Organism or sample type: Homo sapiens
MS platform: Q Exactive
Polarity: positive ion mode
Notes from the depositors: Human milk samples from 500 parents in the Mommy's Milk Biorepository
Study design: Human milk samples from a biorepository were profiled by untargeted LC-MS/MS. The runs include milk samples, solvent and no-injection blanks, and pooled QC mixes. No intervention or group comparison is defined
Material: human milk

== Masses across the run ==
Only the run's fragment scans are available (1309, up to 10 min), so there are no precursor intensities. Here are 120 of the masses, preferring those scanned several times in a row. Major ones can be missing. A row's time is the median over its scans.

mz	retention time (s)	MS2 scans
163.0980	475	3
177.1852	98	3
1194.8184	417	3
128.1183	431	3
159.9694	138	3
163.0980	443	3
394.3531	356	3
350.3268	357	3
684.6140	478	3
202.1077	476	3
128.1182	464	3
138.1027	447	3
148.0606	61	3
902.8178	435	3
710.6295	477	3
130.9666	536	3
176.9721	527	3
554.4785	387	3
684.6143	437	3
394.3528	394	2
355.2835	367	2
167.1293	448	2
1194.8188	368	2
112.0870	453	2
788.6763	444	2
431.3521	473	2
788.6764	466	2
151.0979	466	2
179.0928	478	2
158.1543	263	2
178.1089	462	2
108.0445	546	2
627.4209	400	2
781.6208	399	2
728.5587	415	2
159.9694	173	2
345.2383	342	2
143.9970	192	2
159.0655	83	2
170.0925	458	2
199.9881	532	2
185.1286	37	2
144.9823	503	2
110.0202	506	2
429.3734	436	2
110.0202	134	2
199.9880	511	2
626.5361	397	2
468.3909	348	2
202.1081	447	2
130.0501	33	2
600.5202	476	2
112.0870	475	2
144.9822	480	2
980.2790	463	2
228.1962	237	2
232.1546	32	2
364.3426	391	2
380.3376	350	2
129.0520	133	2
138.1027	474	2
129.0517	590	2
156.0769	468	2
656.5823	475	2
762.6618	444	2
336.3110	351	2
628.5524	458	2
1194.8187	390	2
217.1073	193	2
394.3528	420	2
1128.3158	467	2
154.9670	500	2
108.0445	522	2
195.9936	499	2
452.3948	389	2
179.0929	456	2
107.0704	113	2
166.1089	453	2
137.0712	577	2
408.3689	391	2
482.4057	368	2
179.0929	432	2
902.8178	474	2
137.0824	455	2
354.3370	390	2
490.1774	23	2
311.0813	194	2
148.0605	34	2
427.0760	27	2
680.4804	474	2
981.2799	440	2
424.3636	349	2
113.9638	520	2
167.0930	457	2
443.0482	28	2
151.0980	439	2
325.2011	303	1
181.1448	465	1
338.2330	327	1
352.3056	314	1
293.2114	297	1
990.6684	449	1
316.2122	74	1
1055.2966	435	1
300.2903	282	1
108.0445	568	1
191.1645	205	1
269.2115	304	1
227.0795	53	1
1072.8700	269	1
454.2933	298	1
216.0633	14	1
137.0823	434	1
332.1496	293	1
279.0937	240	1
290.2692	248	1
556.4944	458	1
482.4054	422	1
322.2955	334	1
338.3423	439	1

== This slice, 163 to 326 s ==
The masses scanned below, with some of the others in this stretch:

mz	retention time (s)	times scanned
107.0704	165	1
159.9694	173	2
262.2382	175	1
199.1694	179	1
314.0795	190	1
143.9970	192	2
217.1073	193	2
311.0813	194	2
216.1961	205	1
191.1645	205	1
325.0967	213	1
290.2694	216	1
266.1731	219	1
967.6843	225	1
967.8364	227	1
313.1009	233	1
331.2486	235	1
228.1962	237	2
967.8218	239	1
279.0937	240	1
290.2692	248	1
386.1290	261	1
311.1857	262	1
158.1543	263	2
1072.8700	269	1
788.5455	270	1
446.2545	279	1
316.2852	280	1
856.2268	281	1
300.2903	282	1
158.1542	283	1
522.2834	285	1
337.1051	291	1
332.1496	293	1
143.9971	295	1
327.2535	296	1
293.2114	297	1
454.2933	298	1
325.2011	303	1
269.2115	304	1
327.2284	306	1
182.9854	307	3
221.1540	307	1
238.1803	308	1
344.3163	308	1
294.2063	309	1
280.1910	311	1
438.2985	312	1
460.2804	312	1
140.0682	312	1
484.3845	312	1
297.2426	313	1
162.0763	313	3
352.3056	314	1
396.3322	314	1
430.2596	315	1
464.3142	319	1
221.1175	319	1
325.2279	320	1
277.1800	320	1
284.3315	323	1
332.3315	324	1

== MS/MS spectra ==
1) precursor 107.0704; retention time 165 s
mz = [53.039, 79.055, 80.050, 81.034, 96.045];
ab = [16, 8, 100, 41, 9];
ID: Ion C4H11O3+, likely [M+H]+ of C4H10O3; structure open. Much of the strong signal is not assigned to this ion.

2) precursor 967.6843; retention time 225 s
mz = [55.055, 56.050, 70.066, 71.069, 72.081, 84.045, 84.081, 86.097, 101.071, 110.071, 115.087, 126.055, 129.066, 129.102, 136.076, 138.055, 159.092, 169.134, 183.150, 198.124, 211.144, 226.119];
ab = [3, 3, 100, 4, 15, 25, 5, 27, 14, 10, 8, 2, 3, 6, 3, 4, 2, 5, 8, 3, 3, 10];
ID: By mass alone: 129.102 C6H13N2O+, 115.087 C5H11N2O+, 110.071 C5H8N3+, 101.071 C4H9N2O+, 86.097 C5H12N+, 84.045 C4H6NO+, 72.081 C4H10N+, 70.066 C4H8N+. Possible markers: 86.097 (leucine or isoleucine immonium), 84.045 (glutamate or glutamine fragment), 70.066 (proline immonium).

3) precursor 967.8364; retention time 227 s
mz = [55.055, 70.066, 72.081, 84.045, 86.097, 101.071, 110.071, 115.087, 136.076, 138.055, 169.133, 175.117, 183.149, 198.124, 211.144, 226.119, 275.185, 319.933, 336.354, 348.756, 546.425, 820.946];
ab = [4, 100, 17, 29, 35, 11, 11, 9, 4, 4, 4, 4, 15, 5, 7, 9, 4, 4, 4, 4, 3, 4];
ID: By mass alone: 115.087 C5H11N2O+, 110.071 C5H8N3+, 101.071 C4H9N2O+, 86.097 C5H12N+, 84.045 C4H6NO+, 72.081 C4H10N+, 70.066 C4H8N+. Possible markers: 86.097 (leucine or isoleucine immonium), 84.045 (glutamate or glutamine fragment), 70.066 (proline immonium).

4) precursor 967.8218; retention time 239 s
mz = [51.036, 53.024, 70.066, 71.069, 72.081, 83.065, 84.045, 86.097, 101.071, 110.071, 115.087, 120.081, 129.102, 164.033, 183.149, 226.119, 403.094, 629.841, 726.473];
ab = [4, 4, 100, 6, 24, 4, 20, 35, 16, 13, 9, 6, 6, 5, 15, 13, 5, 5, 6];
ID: By mass alone: 129.102 C6H13N2O+, 120.081 C8H10N+, 115.087 C5H11N2O+, 110.071 C5H8N3+, 101.071 C4H9N2O+, 86.097 C5H12N+, 84.045 C4H6NO+, 72.081 C4H10N+, 70.066 C4H8N+. Possible markers: 86.097 (leucine or isoleucine immonium), 84.045 (glutamate or glutamine fragment), 70.066 (proline immonium).

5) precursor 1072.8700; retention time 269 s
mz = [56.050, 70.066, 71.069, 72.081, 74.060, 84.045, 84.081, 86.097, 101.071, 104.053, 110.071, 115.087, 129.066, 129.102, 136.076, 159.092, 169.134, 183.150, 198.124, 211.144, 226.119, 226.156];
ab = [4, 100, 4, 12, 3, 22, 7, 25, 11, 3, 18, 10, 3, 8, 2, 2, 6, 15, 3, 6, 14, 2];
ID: By mass alone: 169.134 C9H17N2O+, 129.102 C6H13N2O+, 115.087 C5H11N2O+, 110.071 C5H8N3+, 101.071 C4H9N2O+, 86.097 C5H12N+, 84.081 C5H10N+, 84.045 C4H6NO+, 72.081 C4H10N+, 70.066 C4H8N+. Possible markers: 110.071 (histidine immonium), 86.097 (leucine or isoleucine immonium), 84.045 (glutamate or glutamine fragment).

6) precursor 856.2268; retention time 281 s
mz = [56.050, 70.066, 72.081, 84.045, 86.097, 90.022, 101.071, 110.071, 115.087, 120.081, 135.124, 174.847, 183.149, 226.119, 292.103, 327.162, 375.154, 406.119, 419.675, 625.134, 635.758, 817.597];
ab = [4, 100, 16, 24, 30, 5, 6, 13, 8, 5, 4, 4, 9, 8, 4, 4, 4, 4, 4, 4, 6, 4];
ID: By mass alone: 115.087 C5H11N2O+, 110.071 C5H8N3+, 101.071 C4H9N2O+, 86.097 C5H12N+, 84.045 C4H6NO+, 72.081 C4H10N+, 70.066 C4H8N+. Possible markers: 86.097 (leucine or isoleucine immonium), 84.045 (glutamate or glutamine fragment), 70.066 (proline immonium).

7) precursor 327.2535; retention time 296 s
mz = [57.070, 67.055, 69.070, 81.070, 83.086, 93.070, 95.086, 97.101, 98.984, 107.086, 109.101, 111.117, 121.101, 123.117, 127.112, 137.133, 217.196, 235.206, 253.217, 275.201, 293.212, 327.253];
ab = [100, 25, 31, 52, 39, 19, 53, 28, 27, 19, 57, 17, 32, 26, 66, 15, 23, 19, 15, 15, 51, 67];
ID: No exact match. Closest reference: MG 16:1 ([M+H-H2O]+ 311.2581), shifted by +15.9949 (+O). Ion formula C19H35O4+. The link is tentative.
Annotated peaks: m/z 57.070 C4H9+; m/z 67.055 C5H7+; m/z 69.070 C5H9+; m/z 81.070 C6H9+; m/z 83.086 C6H11+; m/z 93.070 C7H9+; m/z 95.086 C7H11+; m/z 97.101 C7H13+; m/z 107.086 C8H11+; m/z 109.101 C8H13+; m/z 111.117 C8H15+; m/z 121.101 C9H13+; m/z 123.117 C9H15+; m/z 127.112 C8H15O+; m/z 137.133 C10H17+; m/z 253.217 C16H29O2+ (loss of C3H6O2); m/z 293.212 C18H29O3+; m/z 327.253 C19H35O4+ (precursor)

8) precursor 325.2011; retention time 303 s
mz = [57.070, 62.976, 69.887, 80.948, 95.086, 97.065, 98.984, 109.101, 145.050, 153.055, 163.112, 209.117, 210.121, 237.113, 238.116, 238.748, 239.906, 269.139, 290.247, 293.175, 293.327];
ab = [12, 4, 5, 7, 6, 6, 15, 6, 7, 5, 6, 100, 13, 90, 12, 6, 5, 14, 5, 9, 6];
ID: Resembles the [M+Na]+ spectrum of pranolium (CC(C)[N+](C)(C)CC(O)COc1cccc2ccccc12, m/z 311.1856); the precursor differs by +CH2. Ion formula C19H28NNaO2+. The scaffold is a hypothesis.
Annotated peaks: m/z 57.070 C4H9+; m/z 97.065 C6H9O+; m/z 163.112 C11H15O+; m/z 209.117 C13H16NNa+•; m/z 237.113 C14H16NNaO+•; m/z 269.139 C15H20NNaO2+•

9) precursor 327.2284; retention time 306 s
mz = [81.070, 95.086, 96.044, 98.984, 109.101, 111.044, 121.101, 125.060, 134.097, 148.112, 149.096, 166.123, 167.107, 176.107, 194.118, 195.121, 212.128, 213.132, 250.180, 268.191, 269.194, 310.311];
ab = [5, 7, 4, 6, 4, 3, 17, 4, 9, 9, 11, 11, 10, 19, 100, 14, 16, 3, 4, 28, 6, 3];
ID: Ion C17H31N2O4+, likely [M+NH4]+ of C17H27NO4; structure open.
Annotated peaks: m/z 81.070 C6H9+; m/z 95.086 C7H11+; m/z 121.101 C9H13+; m/z 134.097 C9H12N+; m/z 148.112 C10H14N+; m/z 149.096 C10H13O+; m/z 166.123 C10H16NO+; m/z 167.107 C10H15O2+; m/z 176.107 C11H14NO+; m/z 194.118 C11H16NO2+; m/z 212.128 C11H18NO3+; m/z 250.180 C15H24NO2+ (loss of C2H7NO2); m/z 268.191 C15H26NO3+ (loss of C2H5NO)

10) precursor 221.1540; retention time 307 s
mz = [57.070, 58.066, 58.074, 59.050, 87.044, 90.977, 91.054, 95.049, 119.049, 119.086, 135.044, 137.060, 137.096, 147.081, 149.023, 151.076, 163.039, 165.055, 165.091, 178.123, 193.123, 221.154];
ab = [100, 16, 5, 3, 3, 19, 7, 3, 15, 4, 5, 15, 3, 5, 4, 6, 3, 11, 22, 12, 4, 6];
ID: Likely 2,6-Di-tert-butyl-1,4-benzoquinone, CC(C)(C)C1=CC(=O)C=C(C(C)(C)C)C1=O (C14H20O2, [M+H]+).
Possible structures for C14H20O2 [M+H]+ (probability): 2,6-Di-tert-butyl-1,4-benzoquinone, CC(C)(C)C1=CC(=O)C=C(C(C)(C)C)C1=O 82%; CC(C)(C)C1=CC(=O)C(C(C)(C)C)=CC1=O 7%; none of these 11%
Annotated peaks: m/z 57.070 C4H9+; m/z 91.054 C7H7+; m/z 119.049 C8H7O+; m/z 119.086 C9H11+; m/z 135.044 C8H7O2+ (loss of C6H14); m/z 137.060 C8H9O2+ (loss of C6H12); m/z 147.081 C10H11O+ (loss of C4H10O); m/z 151.076 C9H11O2+ (loss of C5H10); m/z 165.091 C10H13O2+ (loss of C4H8); m/z 193.123 C12H17O2+ (loss of C2H4); m/z 221.154 C14H21O2+ (precursor)

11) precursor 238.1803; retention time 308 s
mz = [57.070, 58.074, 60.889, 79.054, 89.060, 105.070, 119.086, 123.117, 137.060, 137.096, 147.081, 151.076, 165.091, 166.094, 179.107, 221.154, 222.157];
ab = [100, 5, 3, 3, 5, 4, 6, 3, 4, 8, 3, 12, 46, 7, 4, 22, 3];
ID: Appears at about the same time as scan 10, and together they fit one molecule, C14H20O2, as [M+H]+ there and [M+NH4]+ here. [M+NH4]+ of C14H20O2; best candidate, uncertain: 2,6-Di-tert-butyl-1,4-benzoquinone, CC(C)(C)C1=CC(=O)C=C(C(C)(C)C)C1=O.
Possible structures for C14H20O2 [M+NH4]+ (probability): 2,6-Di-tert-butyl-1,4-benzoquinone, CC(C)(C)C1=CC(=O)C=C(C(C)(C)C)C1=O 62%; CC(C)(C)C1=CC(=O)C(C(C)(C)C)=CC1=O 12%; none of these 26%
Annotated peaks: m/z 57.070 C4H9+; m/z 119.086 C9H11+; m/z 137.060 C8H9O2+; m/z 137.096 C9H13O+; m/z 151.076 C9H11O2+ (loss of C5H13N); m/z 165.091 C10H13O2+ (loss of C4H11N); m/z 221.154 C14H21O2+ (loss of NH3)

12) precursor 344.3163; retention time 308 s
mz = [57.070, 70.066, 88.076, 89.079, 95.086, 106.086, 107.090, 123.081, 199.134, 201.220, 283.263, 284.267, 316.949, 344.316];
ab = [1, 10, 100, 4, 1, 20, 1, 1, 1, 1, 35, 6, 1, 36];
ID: Tentatively N,N-bis(2-hydroxyethyl)hexadecanamide, CCCCCCCCCCCCCCCC(=O)N(CCO)CCO or a related isomer (C20H41NO3, [M+H]+). Likely class: Fatty Acyls.
Annotated peaks: m/z 70.066 C4H8N+; m/z 88.076 C4H10NO+; m/z 106.086 C4H12NO2+; m/z 283.263 C18H35O2+ (loss of C2H7NO); m/z 344.316 C20H42NO3+ (precursor)

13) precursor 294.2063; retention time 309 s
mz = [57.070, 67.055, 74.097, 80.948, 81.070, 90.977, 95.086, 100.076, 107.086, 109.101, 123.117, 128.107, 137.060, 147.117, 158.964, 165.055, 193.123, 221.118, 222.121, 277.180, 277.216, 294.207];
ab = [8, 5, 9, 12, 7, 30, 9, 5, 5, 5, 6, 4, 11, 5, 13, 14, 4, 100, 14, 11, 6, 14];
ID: Tentative composition C17H28NO3+.
Annotated peaks: m/z 57.070 C4H9+; m/z 67.055 C5H7+; m/z 74.097 C4H12N+; m/z 81.070 C6H9+; m/z 95.086 C7H11+; m/z 100.076 C5H10NO+; m/z 107.086 C8H11+; m/z 109.101 C8H13+; m/z 123.117 C9H15+; m/z 128.107 C7H14NO+; m/z 137.060 C8H9O2+; m/z 147.117 C11H15+; m/z 165.055 C9H9O3+; m/z 193.123 C12H17O2+; m/z 221.118 C13H17O3+ (loss of C4H11N); m/z 277.180 C17H25O3+ (loss of NH3); m/z 294.207 C17H28NO3+ (precursor)

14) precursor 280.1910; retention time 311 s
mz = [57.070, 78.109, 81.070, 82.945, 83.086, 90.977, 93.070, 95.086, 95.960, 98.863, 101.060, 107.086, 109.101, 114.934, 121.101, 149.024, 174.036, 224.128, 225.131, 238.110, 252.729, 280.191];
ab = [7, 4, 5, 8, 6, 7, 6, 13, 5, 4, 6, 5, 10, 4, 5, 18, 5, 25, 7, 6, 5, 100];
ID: Ion formula C16H26NO3+; adduct and structure open.
Annotated peaks: m/z 57.070 C4H9+; m/z 81.070 C6H9+; m/z 83.086 C6H11+; m/z 93.070 C7H9+; m/z 95.086 C7H11+; m/z 101.060 C5H9O2+; m/z 107.086 C8H11+; m/z 109.101 C8H13+; m/z 121.101 C9H13+; m/z 149.024 C8H5O3+; m/z 224.128 C12H18NO3+ (loss of C4H8); m/z 280.191 C16H26NO3+ (precursor)

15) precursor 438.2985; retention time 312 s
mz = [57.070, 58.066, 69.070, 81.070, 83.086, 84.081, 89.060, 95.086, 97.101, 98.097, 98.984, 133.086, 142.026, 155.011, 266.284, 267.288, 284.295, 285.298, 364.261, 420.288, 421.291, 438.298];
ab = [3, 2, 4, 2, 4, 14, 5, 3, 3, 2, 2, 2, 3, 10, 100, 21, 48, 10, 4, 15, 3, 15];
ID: [M+H]+ of C21H44NO6P. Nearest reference: LPE O-16:1; the fit is partial. Belongs to ether lysophosphatidylethanolamine.
Annotated peaks: m/z 81.070 C6H9+; m/z 83.086 C6H11+; m/z 84.081 C5H10N+; m/z 95.086 C7H11+; m/z 97.101 C7H13+; m/z 98.097 C6H12N+; m/z 98.984 H4O4P+; m/z 142.026 C2H9NO4P+; m/z 155.011 C3H8O5P+; m/z 266.284 C18H36N+; m/z 284.295 C18H38NO+; m/z 364.261 C18H39NO4P+ (loss of C3H6O2); m/z 420.288 C21H43NO5P+ (loss of H2O); m/z 438.298 C21H45NO6P+ (precursor)

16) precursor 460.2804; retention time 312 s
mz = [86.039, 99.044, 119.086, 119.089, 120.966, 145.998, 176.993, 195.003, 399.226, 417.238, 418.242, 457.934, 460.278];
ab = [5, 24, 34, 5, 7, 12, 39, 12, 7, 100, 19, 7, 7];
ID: Appears at about the same time as scan 15, and together they fit one molecule, C21H44NO6P, as [M+H]+ there and [M+Na]+ here. A weak lead: LPE O-16:1, C21H44NO6P, [M+Na]+.
Annotated peaks: m/z 99.044 C5H7O2+; m/z 119.086 C9H11+; m/z 145.998 C2H6NNaO3P+; m/z 176.993 C3H7NaO5P+; m/z 195.003 C3H9NaO6P+; m/z 417.238 C19H39NaO6P+ (loss of C2H5N); m/z 460.278 C21H44NNaO6P+ (precursor)

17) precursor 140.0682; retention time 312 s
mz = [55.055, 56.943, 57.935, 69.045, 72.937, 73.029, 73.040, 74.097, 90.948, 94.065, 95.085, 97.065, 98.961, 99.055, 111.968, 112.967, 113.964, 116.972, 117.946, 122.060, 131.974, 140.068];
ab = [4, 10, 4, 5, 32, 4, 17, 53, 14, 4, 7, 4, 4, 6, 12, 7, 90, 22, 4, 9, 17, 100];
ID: By mass alone: 99.055 C4H7N2O+, 73.040 C2H5N2O+, 69.045 C3H5N2+.

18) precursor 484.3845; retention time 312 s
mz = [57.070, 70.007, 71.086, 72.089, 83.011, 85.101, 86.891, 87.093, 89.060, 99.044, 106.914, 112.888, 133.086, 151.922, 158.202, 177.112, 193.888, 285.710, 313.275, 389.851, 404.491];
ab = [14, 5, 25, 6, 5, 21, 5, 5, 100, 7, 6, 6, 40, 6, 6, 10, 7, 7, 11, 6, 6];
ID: Tentatively CCCCCCCCCCOCCOCCOCCOCCOCCOCCOCCO or a related isomer (C24H50O8, [M+NH4]+). Likely class: Organooxygen compounds.
Annotated peaks: m/z 57.070 C4H9+; m/z 71.086 C5H11+; m/z 85.101 C6H13+; m/z 89.060 C4H9O2+; m/z 99.044 C5H7O2+; m/z 133.086 C6H13O3+; m/z 177.112 C8H17O4+

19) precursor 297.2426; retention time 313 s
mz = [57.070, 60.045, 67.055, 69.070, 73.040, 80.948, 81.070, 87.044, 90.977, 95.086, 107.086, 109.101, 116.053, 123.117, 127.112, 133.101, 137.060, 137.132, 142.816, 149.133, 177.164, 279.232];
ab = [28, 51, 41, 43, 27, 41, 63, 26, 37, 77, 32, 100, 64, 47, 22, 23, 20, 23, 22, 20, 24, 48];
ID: Ion C18H33O3+, likely [M+H]+ of C18H32O3; structure open.
Possible structures for C18H32O3 [M+H]+ (probability): CC(=O)OCCC1C(C)(O)CCC2C(C)(C)CCCC21C 6%; Fusarisolin D, CC=C(C)C=C(C)CC(C)CCCCC(O)C(C)C(=O)O 5%; none of these 89%
Annotated peaks: m/z 57.070 C4H9+; m/z 67.055 C5H7+; m/z 69.070 C5H9+; m/z 81.070 C6H9+; m/z 87.044 C4H7O2+; m/z 95.086 C7H11+; m/z 107.086 C8H11+; m/z 109.101 C8H13+; m/z 123.117 C9H15+; m/z 127.112 C8H15O+; m/z 133.101 C10H13+; m/z 137.060 C8H9O2+; m/z 137.132 C10H17+; m/z 149.133 C11H17+; m/z 177.164 C13H21+; m/z 279.232 C18H31O2+ (loss of H2O)

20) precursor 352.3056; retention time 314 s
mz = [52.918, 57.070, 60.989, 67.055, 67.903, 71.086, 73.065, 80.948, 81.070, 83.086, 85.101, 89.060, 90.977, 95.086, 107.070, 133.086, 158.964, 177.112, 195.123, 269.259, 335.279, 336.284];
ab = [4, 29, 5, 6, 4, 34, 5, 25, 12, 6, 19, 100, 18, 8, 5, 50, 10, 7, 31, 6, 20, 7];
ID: Tentatively 2-[2-[2-(2-decoxyethoxy)ethoxy]ethoxy]ethanol, CCCCCCCCCCOCCOCCOCCOCCO or a related isomer (C18H38O5, [M+NH4]+). Likely class: Organooxygen compounds.
Annotated peaks: m/z 57.070 C4H9+; m/z 67.055 C5H7+; m/z 71.086 C5H11+; m/z 73.065 C4H9O+; m/z 81.070 C6H9+; m/z 83.086 C6H11+; m/z 85.101 C6H13+; m/z 95.086 C7H11+; m/z 107.070 C4H11O3+; m/z 195.123 C8H19O5+; m/z 335.279 C18H39O5+ (loss of NH3)

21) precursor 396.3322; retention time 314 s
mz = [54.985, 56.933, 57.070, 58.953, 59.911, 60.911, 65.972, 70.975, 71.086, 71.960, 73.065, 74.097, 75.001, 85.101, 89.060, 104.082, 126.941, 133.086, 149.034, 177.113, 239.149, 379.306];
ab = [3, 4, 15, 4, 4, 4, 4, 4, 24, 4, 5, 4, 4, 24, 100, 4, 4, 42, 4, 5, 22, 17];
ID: Tentatively 2-[2-[2-[2-(2-decoxyethoxy)ethoxy]ethoxy]ethoxy]ethanol, CCCCCCCCCCOCCOCCOCCOCCOCCO or a related isomer (C20H42O6, [M+NH4]+). Likely class: Organooxygen compounds.
Annotated peaks: m/z 57.070 C4H9+; m/z 71.086 C5H11+; m/z 73.065 C4H9O+; m/z 85.101 C6H13+; m/z 89.060 C4H9O2+; m/z 133.086 C6H13O3+; m/z 177.113 C8H17O4+; m/z 239.149 C10H23O6+; m/z 379.306 C20H43O6+ (loss of NH3)

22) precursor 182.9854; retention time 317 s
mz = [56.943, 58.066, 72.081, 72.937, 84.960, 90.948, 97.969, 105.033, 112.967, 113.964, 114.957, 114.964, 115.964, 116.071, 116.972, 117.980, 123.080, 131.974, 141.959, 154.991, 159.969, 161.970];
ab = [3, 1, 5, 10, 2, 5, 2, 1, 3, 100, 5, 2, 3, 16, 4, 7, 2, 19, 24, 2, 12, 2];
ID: Reads as inorganic or metal-containing ion.

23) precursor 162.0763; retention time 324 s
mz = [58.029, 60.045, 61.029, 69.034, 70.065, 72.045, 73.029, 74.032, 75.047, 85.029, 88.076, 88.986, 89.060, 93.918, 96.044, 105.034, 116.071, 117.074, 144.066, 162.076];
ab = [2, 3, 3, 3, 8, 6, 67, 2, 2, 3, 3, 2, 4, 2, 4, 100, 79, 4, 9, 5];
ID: Ion formula C6H12NO4+; adduct and structure open.
Annotated peaks: m/z 70.065 C4H8N+ (loss of C2H4O4); m/z 72.045 C3H6NO+ (loss of C3H6O3); m/z 73.029 C3H5O2+ (loss of C3H7NO2); m/z 89.060 C4H9O2+ (loss of C2H3NO2); m/z 116.071 C5H10NO2+ (loss of CH2O2); m/z 144.066 C6H10NO3+ (loss of H2O); m/z 162.076 C6H12NO4+ (precursor)

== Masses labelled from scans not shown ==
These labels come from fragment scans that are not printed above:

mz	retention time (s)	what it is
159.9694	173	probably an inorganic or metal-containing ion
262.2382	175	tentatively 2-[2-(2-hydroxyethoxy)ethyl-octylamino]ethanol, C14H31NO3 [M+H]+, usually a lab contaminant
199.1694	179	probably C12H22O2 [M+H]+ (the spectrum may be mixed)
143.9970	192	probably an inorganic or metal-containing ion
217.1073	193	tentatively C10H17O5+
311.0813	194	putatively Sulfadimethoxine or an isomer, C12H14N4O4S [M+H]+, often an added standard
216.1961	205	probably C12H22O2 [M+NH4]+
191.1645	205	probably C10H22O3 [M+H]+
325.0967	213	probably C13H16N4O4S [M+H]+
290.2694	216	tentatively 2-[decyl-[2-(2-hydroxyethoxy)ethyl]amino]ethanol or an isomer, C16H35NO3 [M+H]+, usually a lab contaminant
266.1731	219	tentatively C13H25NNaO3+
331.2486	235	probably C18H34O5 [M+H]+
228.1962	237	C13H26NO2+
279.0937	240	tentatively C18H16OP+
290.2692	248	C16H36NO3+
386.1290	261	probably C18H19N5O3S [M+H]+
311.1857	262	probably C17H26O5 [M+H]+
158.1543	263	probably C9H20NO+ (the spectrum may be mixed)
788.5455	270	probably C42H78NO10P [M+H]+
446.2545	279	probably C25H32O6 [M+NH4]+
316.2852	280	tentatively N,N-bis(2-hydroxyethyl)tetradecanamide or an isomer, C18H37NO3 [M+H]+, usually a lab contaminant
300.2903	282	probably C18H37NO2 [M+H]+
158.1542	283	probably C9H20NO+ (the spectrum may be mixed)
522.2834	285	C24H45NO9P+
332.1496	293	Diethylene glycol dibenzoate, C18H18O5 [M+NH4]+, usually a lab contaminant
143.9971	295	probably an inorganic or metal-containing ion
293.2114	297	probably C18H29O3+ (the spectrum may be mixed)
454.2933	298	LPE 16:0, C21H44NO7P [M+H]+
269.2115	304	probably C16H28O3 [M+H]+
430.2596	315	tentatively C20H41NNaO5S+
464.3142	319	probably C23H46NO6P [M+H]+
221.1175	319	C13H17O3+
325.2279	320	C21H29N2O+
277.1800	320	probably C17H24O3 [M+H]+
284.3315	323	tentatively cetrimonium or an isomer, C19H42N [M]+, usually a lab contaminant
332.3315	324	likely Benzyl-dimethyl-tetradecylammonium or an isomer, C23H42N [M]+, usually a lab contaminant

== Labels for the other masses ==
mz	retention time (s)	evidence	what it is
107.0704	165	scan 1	probably C4H10O3 [M+H]+ (the spectrum may be mixed)
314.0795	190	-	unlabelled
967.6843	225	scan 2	unlabelled
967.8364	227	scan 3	unlabelled
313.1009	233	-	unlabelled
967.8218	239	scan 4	unlabelled
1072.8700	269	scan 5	unlabelled
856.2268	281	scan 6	unlabelled
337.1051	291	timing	probably [M+Na]+ of the molecule that gives 332.1496 (Diethylene glycol dibenzoate), usually a lab contaminant
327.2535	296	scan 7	C19H35O4+
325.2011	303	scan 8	C19H28NNaO2+
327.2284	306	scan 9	probably C17H27NO4 [M+NH4]+
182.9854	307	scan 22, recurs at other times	probably an inorganic or metal-containing ion (perhaps background, or a peak's tail)
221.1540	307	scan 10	likely 2,6-Di-tert-butyl-1,4-benzoquinone, C14H20O2 [M+H]+, usually a lab contaminant
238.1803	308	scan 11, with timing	probably [M+NH4]+ of the molecule that gives 221.1540 (likely 2,6-Di-tert-butyl-1,4-benzoquinone), usually a lab contaminant
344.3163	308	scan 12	tentatively N,N-bis(2-hydroxyethyl)hexadecanamide or an isomer, C20H41NO3 [M+H]+, usually a lab contaminant
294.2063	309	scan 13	tentatively C17H28NO3+
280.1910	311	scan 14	C16H26NO3+
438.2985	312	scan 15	tentatively LPE O-16:1 or an isomer, C21H44NO6P [M+H]+
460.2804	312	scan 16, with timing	probably [M+Na]+ of the molecule that gives 438.2985 (tentatively LPE O-16:1 or an isomer)
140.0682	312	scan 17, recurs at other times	unlabelled (perhaps background, or a peak's tail)
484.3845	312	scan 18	tentatively CCCCCCCCCCOCCOCCOCCOCCOCCOCCOCCO or an isomer, C24H50O8 [M+NH4]+, usually a lab contaminant
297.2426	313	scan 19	probably C18H32O3 [M+H]+
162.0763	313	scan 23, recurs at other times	C6H12NO4+ (perhaps background, or a peak's tail)
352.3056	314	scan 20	tentatively 2-[2-[2-(2-decoxyethoxy)ethoxy]ethoxy]ethanol or an isomer, C18H38O5 [M+NH4]+, usually a lab contaminant
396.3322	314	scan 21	tentatively 2-[2-[2-[2-(2-decoxyethoxy)ethoxy]ethoxy]ethoxy]ethanol or an isomer, C20H42O6 [M+NH4]+, usually a lab contaminant

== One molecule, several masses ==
- At 293 s, 2 masses probably come from one molecule, Diethylene glycol dibenzoate (C18H18O5), usually a lab contaminant: 332.1496 [M+NH4]+ and 337.1051 [M+Na]+.
- At 307 s, 2 masses probably come from one molecule, likely 2,6-Di-tert-butyl-1,4-benzoquinone (C14H20O2), usually a lab contaminant: 221.1540 [M+H]+ and 238.1803 [M+NH4]+.
- At 312 s, 2 masses probably come from one molecule, tentatively LPE O-16:1 or an isomer (C21H44NO6P): 438.2985 [M+H]+ and 460.2804 [M+Na]+.